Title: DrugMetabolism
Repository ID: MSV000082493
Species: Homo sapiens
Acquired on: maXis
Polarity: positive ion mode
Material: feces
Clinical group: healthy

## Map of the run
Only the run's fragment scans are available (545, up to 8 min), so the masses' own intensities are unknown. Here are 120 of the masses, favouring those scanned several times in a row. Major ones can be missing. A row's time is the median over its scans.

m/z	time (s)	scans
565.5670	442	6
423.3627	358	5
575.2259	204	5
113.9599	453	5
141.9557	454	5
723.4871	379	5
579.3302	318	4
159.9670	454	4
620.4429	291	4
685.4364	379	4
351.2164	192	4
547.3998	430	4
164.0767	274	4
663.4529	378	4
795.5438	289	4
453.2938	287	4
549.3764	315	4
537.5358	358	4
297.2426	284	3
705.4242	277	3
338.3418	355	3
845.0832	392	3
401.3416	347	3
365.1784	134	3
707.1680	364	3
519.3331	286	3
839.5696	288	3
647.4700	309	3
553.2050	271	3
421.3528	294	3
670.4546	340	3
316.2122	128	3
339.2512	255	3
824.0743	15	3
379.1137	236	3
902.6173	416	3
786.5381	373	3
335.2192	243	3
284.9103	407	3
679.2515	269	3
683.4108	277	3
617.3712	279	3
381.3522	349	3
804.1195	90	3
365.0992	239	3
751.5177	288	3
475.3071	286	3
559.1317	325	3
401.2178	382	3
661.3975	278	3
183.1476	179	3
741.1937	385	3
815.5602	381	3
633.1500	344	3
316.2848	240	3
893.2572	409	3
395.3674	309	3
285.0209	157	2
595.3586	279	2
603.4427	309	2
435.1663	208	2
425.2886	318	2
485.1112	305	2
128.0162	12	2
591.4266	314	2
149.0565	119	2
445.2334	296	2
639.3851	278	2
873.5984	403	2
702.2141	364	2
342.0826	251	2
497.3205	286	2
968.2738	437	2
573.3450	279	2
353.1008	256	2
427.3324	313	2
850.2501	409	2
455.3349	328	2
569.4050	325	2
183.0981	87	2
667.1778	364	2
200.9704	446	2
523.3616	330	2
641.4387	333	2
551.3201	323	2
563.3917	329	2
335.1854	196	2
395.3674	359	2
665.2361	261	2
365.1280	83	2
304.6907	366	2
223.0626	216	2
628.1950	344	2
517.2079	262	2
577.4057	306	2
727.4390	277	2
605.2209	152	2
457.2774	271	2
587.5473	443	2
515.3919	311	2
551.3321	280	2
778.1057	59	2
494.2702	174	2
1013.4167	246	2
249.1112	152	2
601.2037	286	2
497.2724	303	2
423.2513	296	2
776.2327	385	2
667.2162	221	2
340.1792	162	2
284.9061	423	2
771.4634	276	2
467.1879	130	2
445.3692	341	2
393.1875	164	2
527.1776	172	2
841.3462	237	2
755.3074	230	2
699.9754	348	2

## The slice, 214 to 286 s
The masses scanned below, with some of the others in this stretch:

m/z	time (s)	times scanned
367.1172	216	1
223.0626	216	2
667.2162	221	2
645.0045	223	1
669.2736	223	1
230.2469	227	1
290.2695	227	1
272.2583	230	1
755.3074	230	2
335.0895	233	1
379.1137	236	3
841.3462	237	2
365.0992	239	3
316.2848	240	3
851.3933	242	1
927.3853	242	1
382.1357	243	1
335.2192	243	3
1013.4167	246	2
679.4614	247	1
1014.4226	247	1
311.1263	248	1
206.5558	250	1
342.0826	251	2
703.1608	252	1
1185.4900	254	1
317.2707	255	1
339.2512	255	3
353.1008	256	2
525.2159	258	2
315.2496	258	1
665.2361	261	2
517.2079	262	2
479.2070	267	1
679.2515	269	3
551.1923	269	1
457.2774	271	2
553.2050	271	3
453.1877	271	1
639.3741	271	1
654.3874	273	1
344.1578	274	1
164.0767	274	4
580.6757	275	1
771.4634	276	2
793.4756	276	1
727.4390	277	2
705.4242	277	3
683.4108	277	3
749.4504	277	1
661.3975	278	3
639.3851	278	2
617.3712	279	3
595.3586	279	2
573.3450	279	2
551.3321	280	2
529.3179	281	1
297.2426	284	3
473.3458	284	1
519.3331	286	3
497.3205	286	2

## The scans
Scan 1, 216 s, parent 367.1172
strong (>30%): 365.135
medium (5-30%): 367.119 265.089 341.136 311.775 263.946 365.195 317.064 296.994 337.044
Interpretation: Tentative composition C19H20NaO6+. This ion alone may not settle the call. Much of the strong signal is not assigned to this ion.

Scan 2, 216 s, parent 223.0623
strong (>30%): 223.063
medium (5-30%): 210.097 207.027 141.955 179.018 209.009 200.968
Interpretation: Likely siloxane background ion. A better scan would help confirm this. Confidence 0.93.

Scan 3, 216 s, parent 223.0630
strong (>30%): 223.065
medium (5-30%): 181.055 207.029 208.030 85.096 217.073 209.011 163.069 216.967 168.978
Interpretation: Likely siloxane background ion. A better scan would help confirm this. Confidence 0.93.

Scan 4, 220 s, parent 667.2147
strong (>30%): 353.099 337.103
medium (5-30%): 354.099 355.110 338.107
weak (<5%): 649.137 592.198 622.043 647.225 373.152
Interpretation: Tentative formulas, best first: C36H36NaO11+, score 0.12.

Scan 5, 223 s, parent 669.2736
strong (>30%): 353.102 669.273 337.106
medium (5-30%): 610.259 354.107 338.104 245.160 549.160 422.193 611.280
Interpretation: No confident match or formula.

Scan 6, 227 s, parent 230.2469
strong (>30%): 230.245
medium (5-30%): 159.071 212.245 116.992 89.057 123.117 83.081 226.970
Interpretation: Tentative composition C14H32NO+. A better scan would help confirm this.

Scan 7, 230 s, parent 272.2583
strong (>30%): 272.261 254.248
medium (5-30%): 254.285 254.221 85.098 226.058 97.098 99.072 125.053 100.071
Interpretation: Precursor loses H2O to 254.248. Tentative formulas, best first: C16H34NO2+, score 0.44.

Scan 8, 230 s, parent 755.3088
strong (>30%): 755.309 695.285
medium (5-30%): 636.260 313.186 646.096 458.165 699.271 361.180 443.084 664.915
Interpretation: Tentative composition C34H52NaO17+. A better scan would help confirm this.

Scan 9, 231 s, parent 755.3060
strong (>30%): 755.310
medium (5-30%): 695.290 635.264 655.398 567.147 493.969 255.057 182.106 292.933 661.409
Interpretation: Tentative composition C34H52NaO17+. A better scan would help confirm this.

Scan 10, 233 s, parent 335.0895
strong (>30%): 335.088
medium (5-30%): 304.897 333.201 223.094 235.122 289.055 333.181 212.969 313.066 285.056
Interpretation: Tentative composition C18H16NaO5+. This ion alone may not settle the call.

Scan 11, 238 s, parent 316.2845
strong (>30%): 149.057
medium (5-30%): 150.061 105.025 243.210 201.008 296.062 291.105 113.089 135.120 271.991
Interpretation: Tentative composition C18H38NO3+. A better scan would help confirm this. Much of the strong signal is not assigned to this ion.

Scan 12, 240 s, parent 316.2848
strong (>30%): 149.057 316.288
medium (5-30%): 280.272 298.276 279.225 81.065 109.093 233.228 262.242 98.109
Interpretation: Tentative composition C18H38NO3+. A better scan would help confirm this. Much of the strong signal is not assigned to this ion.

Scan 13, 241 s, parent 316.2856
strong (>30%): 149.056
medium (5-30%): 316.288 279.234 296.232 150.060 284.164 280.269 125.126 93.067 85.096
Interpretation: Tentative composition C18H38NO3+. A better scan would help confirm this. Much of the strong signal is not assigned to this ion.

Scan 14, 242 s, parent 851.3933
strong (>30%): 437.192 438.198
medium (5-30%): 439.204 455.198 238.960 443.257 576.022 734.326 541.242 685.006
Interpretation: Tentative composition C48H60NaO12+. A better scan would help confirm this. Confidence 0.77.

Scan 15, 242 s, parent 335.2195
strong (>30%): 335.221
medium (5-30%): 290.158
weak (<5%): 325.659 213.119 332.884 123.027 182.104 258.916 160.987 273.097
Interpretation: Tentative composition C18H32NaO4+. A better scan would help confirm this.

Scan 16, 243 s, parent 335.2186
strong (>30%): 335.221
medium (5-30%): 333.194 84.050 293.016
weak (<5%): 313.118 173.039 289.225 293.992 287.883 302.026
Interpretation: Tentative composition C18H32NaO4+. A better scan would help confirm this.

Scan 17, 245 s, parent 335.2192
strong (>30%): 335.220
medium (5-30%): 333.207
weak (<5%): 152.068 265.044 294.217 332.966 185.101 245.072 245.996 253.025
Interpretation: Tentative composition C18H32NaO4+. A better scan would help confirm this.

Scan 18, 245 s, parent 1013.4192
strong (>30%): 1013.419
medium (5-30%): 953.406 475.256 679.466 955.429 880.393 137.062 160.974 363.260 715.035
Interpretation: Tentative composition C46H70NaO23+. A better scan would help confirm this. Confidence 0.72.

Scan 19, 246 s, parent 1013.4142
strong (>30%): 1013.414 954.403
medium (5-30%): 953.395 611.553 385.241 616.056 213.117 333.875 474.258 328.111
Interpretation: Tentative composition C46H70NaO23+. A better scan would help confirm this.

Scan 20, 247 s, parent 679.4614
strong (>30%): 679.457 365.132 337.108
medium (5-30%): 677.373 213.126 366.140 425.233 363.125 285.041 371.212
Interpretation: Tentative composition C33H68NaO12+. This ion alone may not settle the call.

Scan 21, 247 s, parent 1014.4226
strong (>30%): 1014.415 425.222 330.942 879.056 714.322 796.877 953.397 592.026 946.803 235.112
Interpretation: Tentative composition C46H70NaO23+. The selected precursor is its M+1 isotope peak.

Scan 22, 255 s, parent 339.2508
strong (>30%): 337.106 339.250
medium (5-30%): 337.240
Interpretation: Tentative composition C18H36NaO4+. Much of the strong signal is not assigned to this ion.

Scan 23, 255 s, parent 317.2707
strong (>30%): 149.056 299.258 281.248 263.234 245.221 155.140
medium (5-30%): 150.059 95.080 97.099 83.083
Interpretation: Tentative composition C18H37O4+. A better scan would help confirm this. Much of the strong signal is not assigned to this ion.

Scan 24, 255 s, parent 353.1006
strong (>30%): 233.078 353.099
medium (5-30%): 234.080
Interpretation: C18H18NaO6+; most likely C18H18O6 as [M+Na]+. No structure assigned. A better scan would help confirm this. Confidence 0.84.
Chance of each structure for C18H18O6 [M+Na]+:
O=C(OCCOCCOC(=O)c1ccccc1O)c1ccccc1 (in silico), p=18%
other, p=82%

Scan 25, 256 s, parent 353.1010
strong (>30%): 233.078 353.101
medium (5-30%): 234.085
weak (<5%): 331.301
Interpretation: C18H18NaO6+; most likely C18H18O6 as [M+Na]+. No structure assigned. Confidence 0.74.
Chance of each structure for C18H18O6 [M+Na]+:
O=C(OCCOCCOC(=O)c1ccccc1O)c1ccccc1 (in silico), p=19%
other, p=81%

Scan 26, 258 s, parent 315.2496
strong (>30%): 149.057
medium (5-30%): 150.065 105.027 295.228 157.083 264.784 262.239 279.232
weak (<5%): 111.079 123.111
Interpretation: The ion is C18H35O4+. A better scan would help confirm this. Much of the strong signal is not assigned to this ion.

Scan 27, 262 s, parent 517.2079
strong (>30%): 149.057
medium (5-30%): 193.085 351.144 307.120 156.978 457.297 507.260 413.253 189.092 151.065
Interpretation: Tentative composition C27H33O10+. Confidence 0.84. Likely class: Benzene and substituted derivatives. A better scan would help confirm this.
Chance of each structure for C27H32O10 [M+H]+:
O=C(CCCC(=O)OCCOCCOC(=O)c1ccccc1)OCCOCCOC(=O)c1ccccc1 (in silico), p=11%
other, p=89%
Peak assignments:
m/z 351.144 C18H23O7+ (loss of C9H10O3)
m/z 193.085 C11H13O3+
m/z 149.057 C9H9O2+

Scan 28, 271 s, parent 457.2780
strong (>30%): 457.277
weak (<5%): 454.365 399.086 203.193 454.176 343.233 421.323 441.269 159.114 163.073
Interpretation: Tentative composition C22H42NaO8+. This ion alone may not settle the call.

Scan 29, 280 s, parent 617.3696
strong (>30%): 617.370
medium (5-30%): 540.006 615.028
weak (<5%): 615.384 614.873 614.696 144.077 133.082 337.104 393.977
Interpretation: Tentative composition C28H57O14+. A better scan would help confirm this.

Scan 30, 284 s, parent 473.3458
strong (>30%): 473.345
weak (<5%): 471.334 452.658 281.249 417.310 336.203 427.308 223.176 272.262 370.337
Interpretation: Tentative composition C26H49O7+. A better scan would help confirm this.

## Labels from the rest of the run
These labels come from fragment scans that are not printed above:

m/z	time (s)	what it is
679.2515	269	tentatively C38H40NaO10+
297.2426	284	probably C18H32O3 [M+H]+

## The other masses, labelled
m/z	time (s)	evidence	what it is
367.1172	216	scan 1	tentatively C19H20NaO6+ (the spectrum may be mixed)
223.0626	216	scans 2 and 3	probably a siloxane background ion
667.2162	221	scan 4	unknown
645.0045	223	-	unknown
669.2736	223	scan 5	unknown
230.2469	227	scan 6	tentatively C14H32NO+
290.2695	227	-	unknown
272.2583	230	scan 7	unknown
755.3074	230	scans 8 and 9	tentatively C34H52NaO17+
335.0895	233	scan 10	tentatively C18H16NaO5+
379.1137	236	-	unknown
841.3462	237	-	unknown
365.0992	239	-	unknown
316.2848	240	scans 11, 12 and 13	tentatively C18H38NO3+ (the spectrum may be mixed)
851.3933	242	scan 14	tentatively C48H60NaO12+
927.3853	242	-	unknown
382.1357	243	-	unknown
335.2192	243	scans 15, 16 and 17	tentatively C18H32NaO4+
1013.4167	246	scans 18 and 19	tentatively C46H70NaO23+
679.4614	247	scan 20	tentatively C33H68NaO12+
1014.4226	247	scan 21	perhaps an isotope peak of C46H70NaO23+
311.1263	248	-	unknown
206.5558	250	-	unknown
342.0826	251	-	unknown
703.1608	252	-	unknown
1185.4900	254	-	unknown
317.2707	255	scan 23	tentatively C18H37O4+ (the spectrum may be mixed)
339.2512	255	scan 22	tentatively C18H36NaO4+ (the spectrum may be mixed)
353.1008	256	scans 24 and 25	probably C18H18O6 [M+Na]+
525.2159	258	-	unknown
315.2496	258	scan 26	probably C18H35O4+ (the spectrum may be mixed)
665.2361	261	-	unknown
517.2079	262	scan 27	tentatively C27H33O10+
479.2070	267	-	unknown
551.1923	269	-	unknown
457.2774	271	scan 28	tentatively C22H42NaO8+
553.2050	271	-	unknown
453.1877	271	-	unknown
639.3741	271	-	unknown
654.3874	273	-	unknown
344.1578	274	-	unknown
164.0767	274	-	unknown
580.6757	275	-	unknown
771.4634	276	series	likely an ethoxylated polymer, in a series 44.026 Da apart in neutral mass
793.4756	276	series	likely an ethoxylated polymer, in a series 44.026 Da apart in neutral mass
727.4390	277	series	likely an ethoxylated polymer, in a series 44.026 Da apart in neutral mass
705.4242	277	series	likely an ethoxylated polymer, in a series 44.026 Da apart in neutral mass
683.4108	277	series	likely an ethoxylated polymer, in a series 44.026 Da apart in neutral mass
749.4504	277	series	likely an ethoxylated polymer, in a series 44.026 Da apart in neutral mass
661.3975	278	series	likely an ethoxylated polymer, in a series 44.026 Da apart in neutral mass
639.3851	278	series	likely an ethoxylated polymer, in a series 44.026 Da apart in neutral mass
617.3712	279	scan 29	tentatively C28H57O14+, in a PEG-type series, so probably a contaminant
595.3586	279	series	likely an ethoxylated polymer, in a series 44.026 Da apart in neutral mass
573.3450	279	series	likely an ethoxylated polymer, in a series 44.026 Da apart in neutral mass
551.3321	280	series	likely an ethoxylated polymer, in a series 44.026 Da apart in neutral mass
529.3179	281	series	likely an ethoxylated polymer, in a series 44.026 Da apart in neutral mass
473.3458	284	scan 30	tentatively C26H49O7+
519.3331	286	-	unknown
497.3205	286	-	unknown